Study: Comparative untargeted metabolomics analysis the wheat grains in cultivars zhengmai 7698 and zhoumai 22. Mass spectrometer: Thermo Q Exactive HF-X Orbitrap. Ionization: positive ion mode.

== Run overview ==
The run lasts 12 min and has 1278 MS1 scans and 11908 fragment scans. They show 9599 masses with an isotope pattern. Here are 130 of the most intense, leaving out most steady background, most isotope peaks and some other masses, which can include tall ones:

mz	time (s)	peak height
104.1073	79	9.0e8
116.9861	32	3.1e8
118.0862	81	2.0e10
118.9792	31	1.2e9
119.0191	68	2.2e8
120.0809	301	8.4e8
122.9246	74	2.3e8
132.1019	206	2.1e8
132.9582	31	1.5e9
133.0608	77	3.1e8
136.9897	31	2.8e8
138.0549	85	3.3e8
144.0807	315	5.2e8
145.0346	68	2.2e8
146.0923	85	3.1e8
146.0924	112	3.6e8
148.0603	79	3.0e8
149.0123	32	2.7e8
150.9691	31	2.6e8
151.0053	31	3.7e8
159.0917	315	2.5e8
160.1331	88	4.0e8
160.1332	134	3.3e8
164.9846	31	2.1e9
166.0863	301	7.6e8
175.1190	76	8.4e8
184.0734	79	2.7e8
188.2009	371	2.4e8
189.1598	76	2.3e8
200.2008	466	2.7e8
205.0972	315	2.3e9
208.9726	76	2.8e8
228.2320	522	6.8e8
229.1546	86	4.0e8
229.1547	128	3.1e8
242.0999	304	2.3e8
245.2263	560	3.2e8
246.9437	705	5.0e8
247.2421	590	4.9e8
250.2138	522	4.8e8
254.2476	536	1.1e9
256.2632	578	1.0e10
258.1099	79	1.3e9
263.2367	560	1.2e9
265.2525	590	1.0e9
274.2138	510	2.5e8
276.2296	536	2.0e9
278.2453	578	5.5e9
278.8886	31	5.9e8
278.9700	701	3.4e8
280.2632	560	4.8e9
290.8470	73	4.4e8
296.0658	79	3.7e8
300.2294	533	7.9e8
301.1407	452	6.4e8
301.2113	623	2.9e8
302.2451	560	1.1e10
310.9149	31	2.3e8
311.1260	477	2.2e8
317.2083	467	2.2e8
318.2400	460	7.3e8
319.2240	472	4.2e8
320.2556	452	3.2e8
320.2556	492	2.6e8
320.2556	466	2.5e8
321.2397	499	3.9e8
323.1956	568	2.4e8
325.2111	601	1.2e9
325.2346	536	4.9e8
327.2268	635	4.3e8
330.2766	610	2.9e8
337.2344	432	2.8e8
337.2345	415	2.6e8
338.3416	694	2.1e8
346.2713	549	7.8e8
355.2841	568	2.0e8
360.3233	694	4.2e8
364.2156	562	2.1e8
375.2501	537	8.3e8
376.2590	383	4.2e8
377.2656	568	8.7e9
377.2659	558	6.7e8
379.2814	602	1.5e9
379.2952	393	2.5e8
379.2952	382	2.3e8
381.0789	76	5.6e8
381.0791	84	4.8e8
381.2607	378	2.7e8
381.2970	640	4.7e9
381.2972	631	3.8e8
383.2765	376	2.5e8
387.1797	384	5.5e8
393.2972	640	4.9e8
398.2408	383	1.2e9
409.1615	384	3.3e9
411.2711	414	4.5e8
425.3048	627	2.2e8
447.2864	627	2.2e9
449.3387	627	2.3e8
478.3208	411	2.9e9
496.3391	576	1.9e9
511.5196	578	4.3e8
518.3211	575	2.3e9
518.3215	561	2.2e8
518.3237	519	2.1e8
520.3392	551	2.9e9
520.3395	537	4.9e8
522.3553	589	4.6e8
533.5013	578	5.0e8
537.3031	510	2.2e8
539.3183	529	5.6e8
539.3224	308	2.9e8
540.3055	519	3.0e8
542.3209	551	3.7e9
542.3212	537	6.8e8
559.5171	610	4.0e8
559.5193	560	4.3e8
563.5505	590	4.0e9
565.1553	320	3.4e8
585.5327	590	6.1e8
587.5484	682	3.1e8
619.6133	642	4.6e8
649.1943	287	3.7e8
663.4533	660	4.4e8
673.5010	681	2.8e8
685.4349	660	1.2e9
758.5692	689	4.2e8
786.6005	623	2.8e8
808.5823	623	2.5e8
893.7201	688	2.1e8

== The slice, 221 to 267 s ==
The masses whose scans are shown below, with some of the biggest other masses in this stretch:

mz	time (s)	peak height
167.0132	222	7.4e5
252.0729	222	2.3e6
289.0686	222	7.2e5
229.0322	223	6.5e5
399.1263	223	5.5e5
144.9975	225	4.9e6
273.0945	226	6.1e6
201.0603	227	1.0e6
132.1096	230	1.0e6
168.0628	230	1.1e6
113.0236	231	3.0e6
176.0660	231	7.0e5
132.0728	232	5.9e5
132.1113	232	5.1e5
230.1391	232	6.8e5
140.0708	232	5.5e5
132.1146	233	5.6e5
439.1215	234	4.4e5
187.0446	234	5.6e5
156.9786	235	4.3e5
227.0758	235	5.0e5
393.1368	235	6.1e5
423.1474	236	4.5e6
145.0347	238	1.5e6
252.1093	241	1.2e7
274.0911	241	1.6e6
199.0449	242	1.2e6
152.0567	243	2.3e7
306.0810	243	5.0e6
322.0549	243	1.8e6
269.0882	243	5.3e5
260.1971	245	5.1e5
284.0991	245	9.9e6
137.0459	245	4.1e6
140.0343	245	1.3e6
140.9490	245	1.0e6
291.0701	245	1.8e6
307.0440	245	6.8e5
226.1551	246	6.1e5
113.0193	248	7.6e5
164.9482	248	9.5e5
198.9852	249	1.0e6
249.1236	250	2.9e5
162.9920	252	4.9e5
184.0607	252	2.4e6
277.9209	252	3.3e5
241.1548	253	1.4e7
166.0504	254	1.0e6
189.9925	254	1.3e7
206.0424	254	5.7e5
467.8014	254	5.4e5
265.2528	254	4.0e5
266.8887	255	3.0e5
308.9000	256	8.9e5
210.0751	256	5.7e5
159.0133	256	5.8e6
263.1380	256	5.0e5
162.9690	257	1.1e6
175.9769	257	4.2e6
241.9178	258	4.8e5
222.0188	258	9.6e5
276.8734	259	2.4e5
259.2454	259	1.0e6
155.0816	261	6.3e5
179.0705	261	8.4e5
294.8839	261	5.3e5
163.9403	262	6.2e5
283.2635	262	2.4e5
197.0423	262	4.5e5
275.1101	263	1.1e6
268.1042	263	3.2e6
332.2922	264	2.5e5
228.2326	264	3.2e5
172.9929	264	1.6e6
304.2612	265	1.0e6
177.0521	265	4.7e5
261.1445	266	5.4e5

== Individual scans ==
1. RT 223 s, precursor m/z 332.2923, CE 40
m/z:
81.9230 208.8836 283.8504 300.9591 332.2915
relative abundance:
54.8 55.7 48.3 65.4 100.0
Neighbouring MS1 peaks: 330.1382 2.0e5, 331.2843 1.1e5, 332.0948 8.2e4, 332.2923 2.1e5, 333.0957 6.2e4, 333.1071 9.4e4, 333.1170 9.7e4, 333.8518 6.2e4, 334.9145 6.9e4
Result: Ion formula probably C20H39NNaO+. This ion alone may not settle the call. Much of the strong signal is not assigned to this ion.

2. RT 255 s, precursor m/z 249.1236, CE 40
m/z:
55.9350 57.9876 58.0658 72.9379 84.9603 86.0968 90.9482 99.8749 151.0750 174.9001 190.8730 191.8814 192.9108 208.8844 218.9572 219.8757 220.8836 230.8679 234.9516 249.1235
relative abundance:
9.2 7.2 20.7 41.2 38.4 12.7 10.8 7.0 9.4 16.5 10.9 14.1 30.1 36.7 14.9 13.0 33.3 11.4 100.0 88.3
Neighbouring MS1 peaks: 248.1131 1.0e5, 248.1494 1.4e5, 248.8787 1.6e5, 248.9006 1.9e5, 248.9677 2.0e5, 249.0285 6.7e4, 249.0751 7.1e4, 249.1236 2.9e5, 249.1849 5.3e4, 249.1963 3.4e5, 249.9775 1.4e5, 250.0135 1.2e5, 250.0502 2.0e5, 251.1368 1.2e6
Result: Likely inorganic or metal-containing ion. Confidence 0.80. The spectrum may be mixed.

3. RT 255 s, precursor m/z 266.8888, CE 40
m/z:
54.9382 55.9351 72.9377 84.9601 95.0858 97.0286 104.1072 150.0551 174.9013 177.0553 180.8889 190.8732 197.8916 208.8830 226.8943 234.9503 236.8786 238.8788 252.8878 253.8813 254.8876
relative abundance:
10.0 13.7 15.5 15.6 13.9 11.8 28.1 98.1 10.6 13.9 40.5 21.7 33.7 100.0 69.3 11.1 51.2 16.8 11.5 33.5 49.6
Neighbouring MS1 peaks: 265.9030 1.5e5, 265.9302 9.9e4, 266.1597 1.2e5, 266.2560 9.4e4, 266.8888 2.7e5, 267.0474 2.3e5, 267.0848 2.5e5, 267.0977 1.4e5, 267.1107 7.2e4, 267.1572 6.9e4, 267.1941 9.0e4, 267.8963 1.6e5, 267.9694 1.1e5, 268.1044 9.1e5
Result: Likely inorganic or metal-containing ion. Confidence 0.80. The spectrum may be mixed.

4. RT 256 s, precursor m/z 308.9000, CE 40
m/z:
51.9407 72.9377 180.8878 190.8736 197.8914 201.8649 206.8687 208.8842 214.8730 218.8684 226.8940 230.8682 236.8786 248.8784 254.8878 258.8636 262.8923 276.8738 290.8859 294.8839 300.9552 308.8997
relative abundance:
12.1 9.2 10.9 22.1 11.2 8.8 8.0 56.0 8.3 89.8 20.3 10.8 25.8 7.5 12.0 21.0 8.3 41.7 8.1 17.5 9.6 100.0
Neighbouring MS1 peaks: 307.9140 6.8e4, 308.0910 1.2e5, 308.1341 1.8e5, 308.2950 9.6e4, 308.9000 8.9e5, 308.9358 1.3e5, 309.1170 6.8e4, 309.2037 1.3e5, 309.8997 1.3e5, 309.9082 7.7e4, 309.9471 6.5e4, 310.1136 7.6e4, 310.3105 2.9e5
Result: Likely inorganic or metal-containing ion. Confidence 0.80.

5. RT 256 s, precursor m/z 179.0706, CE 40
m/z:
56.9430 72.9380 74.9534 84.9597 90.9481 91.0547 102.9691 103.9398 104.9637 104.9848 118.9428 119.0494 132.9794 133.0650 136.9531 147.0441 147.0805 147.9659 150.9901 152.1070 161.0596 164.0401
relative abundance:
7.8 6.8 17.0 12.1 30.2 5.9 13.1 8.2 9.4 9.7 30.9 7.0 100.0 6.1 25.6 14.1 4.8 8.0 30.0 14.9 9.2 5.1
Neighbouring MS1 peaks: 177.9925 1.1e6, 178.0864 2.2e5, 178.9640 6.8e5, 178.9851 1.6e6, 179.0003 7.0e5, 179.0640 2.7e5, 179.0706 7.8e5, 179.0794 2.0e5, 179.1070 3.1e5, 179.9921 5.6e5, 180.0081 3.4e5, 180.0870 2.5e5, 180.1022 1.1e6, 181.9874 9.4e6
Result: Low-mass fragments fit 91.0547 C7H7+. The spectrum may be mixed.

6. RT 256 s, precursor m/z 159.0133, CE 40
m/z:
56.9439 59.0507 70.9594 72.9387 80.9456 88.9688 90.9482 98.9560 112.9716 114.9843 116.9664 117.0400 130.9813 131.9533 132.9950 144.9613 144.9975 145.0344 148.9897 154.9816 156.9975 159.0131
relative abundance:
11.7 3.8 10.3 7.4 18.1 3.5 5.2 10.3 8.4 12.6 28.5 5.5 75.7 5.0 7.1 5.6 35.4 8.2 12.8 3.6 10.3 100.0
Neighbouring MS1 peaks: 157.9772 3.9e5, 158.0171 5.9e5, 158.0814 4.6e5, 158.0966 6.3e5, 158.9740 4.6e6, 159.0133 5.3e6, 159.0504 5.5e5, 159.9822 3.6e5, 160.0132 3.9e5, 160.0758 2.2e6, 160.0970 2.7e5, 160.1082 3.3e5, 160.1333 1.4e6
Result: Likely inorganic or metal-containing ion. Confidence 0.80. The spectrum may be mixed.

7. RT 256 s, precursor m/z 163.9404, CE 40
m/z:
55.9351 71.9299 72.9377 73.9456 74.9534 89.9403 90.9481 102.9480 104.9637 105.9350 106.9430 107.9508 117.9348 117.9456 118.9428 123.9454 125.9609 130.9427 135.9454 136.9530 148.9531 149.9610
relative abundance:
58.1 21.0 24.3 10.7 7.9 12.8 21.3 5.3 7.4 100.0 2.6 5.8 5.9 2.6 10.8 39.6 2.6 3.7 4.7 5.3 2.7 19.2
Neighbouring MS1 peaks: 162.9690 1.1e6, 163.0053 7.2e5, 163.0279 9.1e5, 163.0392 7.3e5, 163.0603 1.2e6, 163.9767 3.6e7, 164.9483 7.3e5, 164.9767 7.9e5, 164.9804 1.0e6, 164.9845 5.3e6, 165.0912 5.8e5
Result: Likely inorganic or metal-containing ion. Confidence 0.80. The spectrum may be mixed.

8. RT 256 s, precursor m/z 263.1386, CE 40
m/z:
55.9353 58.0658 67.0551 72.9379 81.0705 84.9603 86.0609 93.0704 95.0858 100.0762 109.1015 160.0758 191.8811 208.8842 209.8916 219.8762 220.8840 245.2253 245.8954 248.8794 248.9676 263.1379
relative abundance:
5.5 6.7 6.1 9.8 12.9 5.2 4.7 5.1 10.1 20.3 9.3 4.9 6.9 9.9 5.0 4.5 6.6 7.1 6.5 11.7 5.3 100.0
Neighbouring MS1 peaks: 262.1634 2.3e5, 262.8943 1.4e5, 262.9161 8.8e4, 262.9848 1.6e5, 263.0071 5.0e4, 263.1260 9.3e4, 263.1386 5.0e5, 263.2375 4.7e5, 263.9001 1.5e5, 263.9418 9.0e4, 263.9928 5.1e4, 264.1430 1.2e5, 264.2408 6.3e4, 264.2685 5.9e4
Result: Low-mass fragments fit 109.1015 C8H13+, 100.0762 C5H10NO+, 95.0858 C7H11+, 93.0704 C7H9+, 86.0609 C4H8NO+, 81.0705 C6H9+, 58.0658 C3H8N+. The spectrum may be mixed.

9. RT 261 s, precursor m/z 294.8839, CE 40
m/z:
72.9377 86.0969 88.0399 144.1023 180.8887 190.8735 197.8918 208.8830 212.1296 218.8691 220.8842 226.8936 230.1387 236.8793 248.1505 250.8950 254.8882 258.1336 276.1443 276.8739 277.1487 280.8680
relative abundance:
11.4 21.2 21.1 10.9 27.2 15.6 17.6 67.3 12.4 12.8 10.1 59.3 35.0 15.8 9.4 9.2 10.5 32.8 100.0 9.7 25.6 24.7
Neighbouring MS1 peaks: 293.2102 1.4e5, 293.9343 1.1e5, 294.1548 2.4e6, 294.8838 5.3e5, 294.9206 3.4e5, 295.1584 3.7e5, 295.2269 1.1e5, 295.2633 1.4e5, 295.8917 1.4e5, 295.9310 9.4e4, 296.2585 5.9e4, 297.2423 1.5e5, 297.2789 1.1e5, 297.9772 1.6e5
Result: Probably not a sample metabolite as such: iron adduct ion, Fe2C4H7O8+. Confidence 0.70. The spectrum may be mixed.

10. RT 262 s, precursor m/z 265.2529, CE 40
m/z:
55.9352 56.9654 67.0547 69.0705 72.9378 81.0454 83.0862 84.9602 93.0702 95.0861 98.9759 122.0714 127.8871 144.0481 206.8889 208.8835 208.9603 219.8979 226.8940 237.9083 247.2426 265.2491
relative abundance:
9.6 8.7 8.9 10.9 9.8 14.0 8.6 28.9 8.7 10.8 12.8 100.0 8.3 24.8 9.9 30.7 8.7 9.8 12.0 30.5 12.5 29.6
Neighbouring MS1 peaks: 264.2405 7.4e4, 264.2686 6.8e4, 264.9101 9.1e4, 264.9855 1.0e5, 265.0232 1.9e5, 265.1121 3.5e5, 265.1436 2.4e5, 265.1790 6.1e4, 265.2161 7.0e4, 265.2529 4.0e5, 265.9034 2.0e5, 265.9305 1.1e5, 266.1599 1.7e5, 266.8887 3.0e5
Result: Ion formula probably C18H33O+. This ion alone may not settle the call. The spectrum may be mixed.

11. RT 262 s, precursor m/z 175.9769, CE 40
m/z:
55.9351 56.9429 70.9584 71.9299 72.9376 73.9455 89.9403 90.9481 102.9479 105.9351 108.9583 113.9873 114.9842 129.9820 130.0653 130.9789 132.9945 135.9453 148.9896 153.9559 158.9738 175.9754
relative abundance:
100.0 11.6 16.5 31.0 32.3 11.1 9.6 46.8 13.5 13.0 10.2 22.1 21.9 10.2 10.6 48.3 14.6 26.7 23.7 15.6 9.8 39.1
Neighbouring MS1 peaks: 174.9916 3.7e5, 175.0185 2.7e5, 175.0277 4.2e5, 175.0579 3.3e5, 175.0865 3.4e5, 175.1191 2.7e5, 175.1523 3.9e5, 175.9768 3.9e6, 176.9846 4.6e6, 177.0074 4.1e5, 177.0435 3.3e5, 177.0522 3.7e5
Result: Likely inorganic or metal-containing ion. Confidence 0.80.

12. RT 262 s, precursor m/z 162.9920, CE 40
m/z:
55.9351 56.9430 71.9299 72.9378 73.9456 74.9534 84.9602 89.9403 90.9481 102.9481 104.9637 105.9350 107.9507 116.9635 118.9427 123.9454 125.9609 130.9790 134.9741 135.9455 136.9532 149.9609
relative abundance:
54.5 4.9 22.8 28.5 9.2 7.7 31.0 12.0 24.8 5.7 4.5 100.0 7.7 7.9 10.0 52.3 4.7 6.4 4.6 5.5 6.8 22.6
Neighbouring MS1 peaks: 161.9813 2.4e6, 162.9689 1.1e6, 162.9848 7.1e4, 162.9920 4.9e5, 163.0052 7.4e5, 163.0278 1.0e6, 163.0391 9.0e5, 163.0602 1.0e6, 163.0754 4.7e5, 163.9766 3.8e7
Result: Likely inorganic or metal-containing ion. Confidence 0.80. The spectrum may be mixed.

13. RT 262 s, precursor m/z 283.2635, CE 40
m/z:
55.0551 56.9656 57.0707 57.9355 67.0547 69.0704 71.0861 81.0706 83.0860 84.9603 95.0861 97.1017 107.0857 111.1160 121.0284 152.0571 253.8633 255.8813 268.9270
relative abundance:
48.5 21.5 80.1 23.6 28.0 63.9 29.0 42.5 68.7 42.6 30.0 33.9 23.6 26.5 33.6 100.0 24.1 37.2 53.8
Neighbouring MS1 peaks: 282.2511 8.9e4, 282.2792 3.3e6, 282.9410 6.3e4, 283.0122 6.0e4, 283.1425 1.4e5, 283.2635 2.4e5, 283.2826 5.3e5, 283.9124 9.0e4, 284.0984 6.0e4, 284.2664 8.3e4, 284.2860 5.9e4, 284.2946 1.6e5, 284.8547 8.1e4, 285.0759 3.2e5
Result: Ion formula C18H35O2+; adduct and structure open. Confidence 0.98. The spectrum may be mixed.
Peak formulas, by exact mass:
  55.0551: C4H7+
  57.0707: C4H9+
  67.0547: C5H7+
  69.0704: C5H9+
  71.0861: C5H11+
  81.0706: C6H9+
  83.0860: C6H11+
  95.0861: C7H11+ (loss of C11H24O2)
  97.1017: C7H13+ (loss of C11H22O2)
  107.0857: C8H11+

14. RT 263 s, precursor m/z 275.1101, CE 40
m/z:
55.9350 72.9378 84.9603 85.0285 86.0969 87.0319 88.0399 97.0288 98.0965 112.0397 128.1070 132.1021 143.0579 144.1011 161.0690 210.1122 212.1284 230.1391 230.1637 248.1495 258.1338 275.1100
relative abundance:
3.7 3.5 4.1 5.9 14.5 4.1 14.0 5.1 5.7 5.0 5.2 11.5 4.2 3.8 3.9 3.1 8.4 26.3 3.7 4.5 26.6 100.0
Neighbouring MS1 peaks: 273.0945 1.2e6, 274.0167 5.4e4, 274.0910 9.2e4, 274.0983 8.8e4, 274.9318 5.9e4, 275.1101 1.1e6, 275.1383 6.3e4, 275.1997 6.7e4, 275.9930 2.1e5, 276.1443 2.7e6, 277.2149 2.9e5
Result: Low-mass fragments fit 132.1021 C6H14NO2+, 128.1070 C7H14NO+, 112.0397 C5H6NO2+, 98.0965 C6H12N+, 97.0288 C5H5O2+, 88.0399 C3H6NO2+, 86.0969 C5H12N+, 85.0285 C4H5O2+. Commonly read as 86.0969 (leucine or isoleucine immonium), though other structures fit.

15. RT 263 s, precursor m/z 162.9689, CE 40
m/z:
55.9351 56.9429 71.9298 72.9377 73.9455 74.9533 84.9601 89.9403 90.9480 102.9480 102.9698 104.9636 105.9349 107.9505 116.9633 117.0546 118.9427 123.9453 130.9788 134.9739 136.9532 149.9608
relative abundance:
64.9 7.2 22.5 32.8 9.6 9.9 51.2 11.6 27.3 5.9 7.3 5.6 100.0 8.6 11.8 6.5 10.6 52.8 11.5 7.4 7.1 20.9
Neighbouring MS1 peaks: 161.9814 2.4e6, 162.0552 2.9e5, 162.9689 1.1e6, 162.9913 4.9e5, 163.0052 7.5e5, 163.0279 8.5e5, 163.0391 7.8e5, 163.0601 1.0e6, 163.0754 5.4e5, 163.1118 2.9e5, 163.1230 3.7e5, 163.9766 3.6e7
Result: Likely inorganic or metal-containing ion. Confidence 0.80. The spectrum may be mixed.

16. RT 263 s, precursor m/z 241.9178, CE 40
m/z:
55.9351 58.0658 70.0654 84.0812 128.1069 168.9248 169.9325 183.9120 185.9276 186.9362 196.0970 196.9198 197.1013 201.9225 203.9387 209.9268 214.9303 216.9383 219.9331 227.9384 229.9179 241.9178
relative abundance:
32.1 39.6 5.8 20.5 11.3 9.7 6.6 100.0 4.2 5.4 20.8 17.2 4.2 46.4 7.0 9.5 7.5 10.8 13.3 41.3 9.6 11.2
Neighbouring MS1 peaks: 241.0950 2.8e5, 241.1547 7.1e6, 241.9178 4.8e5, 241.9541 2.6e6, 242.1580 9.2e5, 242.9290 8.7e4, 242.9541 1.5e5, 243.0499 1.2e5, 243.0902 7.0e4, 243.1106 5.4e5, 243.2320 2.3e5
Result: Probably not a sample metabolite as such: iron adduct ion, FeC3H6O7S+. Confidence 0.87. The spectrum may be mixed.

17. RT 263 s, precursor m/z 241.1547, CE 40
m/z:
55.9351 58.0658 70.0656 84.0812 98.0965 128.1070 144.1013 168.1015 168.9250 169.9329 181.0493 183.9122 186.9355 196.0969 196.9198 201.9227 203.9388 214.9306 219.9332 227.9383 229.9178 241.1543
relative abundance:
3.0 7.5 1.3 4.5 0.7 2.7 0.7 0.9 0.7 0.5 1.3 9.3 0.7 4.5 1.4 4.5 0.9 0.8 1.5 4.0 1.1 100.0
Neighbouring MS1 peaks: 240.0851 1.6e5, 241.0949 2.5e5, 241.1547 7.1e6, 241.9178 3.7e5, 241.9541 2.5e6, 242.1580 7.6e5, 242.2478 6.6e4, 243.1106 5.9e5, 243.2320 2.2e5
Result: Ion formula probably C12H21N2O3+.

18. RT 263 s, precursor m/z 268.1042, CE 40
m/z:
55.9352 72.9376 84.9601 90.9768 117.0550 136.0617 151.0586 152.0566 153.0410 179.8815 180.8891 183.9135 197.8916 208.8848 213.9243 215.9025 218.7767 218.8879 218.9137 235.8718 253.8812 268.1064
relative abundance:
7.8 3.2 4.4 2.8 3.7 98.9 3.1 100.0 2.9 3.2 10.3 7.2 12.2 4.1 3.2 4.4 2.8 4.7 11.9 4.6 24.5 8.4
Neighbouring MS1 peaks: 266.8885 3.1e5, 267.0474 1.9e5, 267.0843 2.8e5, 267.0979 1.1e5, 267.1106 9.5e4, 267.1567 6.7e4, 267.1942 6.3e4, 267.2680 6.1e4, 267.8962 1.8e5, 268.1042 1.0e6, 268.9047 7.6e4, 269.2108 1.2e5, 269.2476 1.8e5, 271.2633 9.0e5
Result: Tentatively Adenosine, Nc1ncnc2c1ncn2C1OC(CO)C(O)C1O or a related isomer (C10H13N5O4, [M+H]+). Confidence 0.58. Class: Purine nucleosides.
Structure candidates for C10H13N5O4 [M+H]+, most likely first:
  Adenosine, Nc1ncnc2c1ncn2C1OC(CO)C(O)C1O 0.35
  2-(6-aminopurin-9-yl)oxane-3,4,5-triol, Nc1ncnc2c1ncn2C1OCC(O)C(O)C1O 0.03
  other 0.62
Peak formulas, by exact mass:
  136.0617: C5H6N5+ (loss of C5H8O4)
  152.0566: C5H6N5O+ (loss of C5H8O3)
  268.1064: precursor

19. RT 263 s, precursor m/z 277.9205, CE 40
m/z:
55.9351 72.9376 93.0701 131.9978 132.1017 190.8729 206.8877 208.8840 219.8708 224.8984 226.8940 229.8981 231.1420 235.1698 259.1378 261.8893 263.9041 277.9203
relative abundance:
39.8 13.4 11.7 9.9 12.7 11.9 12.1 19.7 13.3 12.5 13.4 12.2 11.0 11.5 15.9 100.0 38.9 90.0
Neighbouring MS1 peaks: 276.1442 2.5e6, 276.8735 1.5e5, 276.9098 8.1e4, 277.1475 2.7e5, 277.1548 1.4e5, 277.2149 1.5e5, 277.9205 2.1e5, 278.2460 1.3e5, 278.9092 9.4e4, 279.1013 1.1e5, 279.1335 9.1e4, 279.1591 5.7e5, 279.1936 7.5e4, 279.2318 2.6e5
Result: Likely inorganic or metal-containing ion. Confidence 0.80. The spectrum may be mixed.

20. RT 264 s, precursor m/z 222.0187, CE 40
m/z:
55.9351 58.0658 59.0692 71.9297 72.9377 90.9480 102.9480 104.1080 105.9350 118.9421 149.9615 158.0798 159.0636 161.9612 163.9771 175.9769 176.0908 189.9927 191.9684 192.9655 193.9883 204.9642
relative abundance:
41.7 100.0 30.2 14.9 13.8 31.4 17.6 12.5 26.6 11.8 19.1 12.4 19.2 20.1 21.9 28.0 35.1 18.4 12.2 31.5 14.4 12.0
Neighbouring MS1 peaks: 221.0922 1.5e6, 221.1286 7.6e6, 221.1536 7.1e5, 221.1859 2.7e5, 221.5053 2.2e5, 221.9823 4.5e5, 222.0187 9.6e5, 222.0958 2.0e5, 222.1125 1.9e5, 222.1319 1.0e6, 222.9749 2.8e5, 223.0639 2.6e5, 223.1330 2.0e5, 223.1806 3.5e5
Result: Likely inorganic or metal-containing ion. Confidence 0.80. The spectrum may be mixed.

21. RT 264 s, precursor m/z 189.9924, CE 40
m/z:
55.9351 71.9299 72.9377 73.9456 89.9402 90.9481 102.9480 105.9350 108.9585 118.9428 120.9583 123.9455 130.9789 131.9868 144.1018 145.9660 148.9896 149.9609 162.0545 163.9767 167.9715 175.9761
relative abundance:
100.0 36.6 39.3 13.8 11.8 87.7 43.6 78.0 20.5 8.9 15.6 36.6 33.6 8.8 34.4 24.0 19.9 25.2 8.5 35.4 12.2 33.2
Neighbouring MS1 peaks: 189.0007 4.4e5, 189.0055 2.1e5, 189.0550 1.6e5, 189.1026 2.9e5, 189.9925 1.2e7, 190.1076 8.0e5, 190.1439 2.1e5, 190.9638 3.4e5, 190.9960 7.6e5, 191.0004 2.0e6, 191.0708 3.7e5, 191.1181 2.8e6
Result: Likely inorganic or metal-containing ion. Confidence 0.80.

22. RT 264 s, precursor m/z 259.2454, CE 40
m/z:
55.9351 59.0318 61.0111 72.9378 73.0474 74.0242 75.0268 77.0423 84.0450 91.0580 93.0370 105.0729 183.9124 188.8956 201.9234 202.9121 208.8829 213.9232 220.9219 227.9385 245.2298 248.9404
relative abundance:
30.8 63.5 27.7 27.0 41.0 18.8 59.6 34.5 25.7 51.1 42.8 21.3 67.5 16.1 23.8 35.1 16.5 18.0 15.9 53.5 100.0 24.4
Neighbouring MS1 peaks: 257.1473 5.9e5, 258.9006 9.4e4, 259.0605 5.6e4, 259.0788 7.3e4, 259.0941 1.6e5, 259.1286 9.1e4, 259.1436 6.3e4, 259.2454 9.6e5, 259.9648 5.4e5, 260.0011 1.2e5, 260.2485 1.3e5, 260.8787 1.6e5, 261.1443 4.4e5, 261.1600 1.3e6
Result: Unassigned. The spectrum may be mixed.

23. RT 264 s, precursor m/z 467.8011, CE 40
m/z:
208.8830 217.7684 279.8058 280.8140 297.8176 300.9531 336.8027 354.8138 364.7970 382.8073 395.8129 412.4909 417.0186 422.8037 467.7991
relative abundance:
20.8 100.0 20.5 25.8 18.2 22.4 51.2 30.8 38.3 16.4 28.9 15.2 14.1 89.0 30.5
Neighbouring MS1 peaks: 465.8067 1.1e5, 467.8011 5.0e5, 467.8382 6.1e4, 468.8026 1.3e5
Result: Likely inorganic or metal-containing ion. Confidence 0.80.

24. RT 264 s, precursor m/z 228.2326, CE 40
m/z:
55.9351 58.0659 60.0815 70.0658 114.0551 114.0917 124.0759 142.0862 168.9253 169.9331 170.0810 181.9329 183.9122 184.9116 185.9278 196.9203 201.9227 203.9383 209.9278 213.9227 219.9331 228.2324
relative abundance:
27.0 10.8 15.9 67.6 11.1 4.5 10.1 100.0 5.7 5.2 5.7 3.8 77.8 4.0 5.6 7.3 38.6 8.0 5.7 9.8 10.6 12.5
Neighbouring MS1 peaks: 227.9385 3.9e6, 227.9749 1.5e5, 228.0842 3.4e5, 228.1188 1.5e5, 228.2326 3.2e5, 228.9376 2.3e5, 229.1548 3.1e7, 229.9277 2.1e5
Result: Low-mass fragments fit 70.0658 C4H8N+, 60.0815 C3H10N+, 58.0659 C3H8N+. Commonly read as 70.0658 (proline immonium), though other structures fit. The spectrum may be mixed.

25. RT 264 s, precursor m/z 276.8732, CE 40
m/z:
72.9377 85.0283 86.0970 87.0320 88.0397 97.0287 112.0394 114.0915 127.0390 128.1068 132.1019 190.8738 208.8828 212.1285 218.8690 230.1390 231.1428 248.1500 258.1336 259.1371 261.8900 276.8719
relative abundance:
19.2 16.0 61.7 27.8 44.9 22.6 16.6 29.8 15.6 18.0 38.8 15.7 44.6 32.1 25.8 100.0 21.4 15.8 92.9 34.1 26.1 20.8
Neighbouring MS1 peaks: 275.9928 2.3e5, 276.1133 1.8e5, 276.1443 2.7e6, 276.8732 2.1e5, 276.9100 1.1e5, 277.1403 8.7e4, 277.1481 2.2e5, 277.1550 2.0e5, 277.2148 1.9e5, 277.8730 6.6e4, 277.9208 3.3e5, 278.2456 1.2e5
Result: Likely inorganic or metal-containing ion. A better scan would help confirm this. Confidence 0.78. The spectrum may be mixed.

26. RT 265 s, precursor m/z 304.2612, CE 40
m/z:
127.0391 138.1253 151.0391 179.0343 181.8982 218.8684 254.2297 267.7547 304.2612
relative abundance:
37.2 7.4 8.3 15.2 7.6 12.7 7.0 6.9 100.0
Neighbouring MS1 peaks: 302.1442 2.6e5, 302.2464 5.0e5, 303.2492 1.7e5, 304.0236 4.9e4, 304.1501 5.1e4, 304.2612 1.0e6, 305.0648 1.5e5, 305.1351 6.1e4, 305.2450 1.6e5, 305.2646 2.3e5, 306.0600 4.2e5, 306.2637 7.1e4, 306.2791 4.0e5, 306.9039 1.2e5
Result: Ion formula C18H35NNaO+; adduct and structure open. This ion alone may not settle the call.

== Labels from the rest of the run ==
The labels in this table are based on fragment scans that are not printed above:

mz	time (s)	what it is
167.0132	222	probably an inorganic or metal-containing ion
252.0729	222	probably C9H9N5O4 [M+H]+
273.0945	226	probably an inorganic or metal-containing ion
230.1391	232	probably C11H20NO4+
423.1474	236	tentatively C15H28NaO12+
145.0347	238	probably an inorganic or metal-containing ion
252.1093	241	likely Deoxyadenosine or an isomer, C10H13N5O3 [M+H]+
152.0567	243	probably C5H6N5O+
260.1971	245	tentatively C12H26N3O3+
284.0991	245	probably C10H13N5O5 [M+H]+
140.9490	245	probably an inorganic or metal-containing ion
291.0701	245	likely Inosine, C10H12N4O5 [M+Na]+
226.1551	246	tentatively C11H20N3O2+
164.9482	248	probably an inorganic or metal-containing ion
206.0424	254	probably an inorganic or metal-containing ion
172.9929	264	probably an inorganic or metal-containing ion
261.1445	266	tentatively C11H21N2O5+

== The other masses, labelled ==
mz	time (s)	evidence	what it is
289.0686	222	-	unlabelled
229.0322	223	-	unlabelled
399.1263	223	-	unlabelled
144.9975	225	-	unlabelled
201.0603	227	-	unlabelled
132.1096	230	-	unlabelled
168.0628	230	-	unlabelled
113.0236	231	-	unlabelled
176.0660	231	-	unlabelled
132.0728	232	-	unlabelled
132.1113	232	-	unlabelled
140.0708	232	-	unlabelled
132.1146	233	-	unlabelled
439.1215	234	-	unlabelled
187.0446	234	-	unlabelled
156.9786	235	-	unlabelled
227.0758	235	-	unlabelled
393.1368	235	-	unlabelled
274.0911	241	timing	probably [M+Na]+ of the molecule that gives 252.1093 (likely Deoxyadenosine or an isomer)
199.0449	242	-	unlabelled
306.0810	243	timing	probably [M+Na]+ of the molecule that gives 284.0991 (C10H13N5O5)
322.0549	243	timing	probably [M+K]+ of the molecule that gives 284.0991 (C10H13N5O5)
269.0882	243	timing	probably [M+H]+ of the molecule that gives 291.0701 (likely Inosine)
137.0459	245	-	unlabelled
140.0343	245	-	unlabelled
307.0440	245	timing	probably [M+K]+ of the molecule that gives 291.0701 (likely Inosine)
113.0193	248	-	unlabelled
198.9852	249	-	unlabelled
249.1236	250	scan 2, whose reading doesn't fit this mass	unlabelled
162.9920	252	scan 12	probably an inorganic or metal-containing ion
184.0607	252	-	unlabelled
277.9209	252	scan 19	probably an inorganic or metal-containing ion
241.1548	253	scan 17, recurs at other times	tentatively C12H21N2O3+ (perhaps background, or a peak's tail)
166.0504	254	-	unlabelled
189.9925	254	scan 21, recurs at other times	probably an inorganic or metal-containing ion (perhaps background, or a peak's tail)
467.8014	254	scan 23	probably an inorganic or metal-containing ion
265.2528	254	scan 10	tentatively C18H33O+ (the spectrum may be mixed)
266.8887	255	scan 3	probably an inorganic or metal-containing ion
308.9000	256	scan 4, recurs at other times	probably an inorganic or metal-containing ion (perhaps background, or a peak's tail)
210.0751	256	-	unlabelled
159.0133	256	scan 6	probably an inorganic or metal-containing ion
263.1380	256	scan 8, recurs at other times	unlabelled (perhaps background, or a peak's tail)
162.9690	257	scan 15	probably an inorganic or metal-containing ion
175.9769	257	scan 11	probably an inorganic or metal-containing ion
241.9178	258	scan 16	probably an iron adduct ion
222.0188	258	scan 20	probably an inorganic or metal-containing ion
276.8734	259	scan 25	probably an inorganic or metal-containing ion
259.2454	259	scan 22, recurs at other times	unlabelled (perhaps background, or a peak's tail)
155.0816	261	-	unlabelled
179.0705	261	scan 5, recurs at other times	unlabelled (perhaps background, or a peak's tail)
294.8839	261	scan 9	probably an iron adduct ion
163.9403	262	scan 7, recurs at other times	probably an inorganic or metal-containing ion (perhaps background, or a peak's tail)
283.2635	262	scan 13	C18H35O2+ (the spectrum may be mixed)
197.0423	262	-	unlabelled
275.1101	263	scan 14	unlabelled
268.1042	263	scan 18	tentatively Adenosine or an isomer, C10H13N5O4 [M+H]+
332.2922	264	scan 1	tentatively C20H39NNaO+ (the spectrum may be mixed)
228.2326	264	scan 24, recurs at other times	unlabelled (perhaps background, or a peak's tail)
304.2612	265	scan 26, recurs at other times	probably C18H35NNaO+ (perhaps background, or a peak's tail)
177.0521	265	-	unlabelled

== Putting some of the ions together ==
- At 241 s, 2 masses probably come from one molecule, likely Deoxyadenosine or an isomer (C10H13N5O3): 252.1093 [M+H]+ and 274.0911 [M+Na]+.
- At 245 s, 3 masses probably come from one molecule, C10H13N5O5: 284.0991 [M+H]+, 306.0810 [M+Na]+ and 322.0549 [M+K]+.
- At 245 s, 3 masses probably come from one molecule, likely Inosine (C10H12N4O5): 291.0701 [M+Na]+, 269.0882 [M+H]+ and 307.0440 [M+K]+.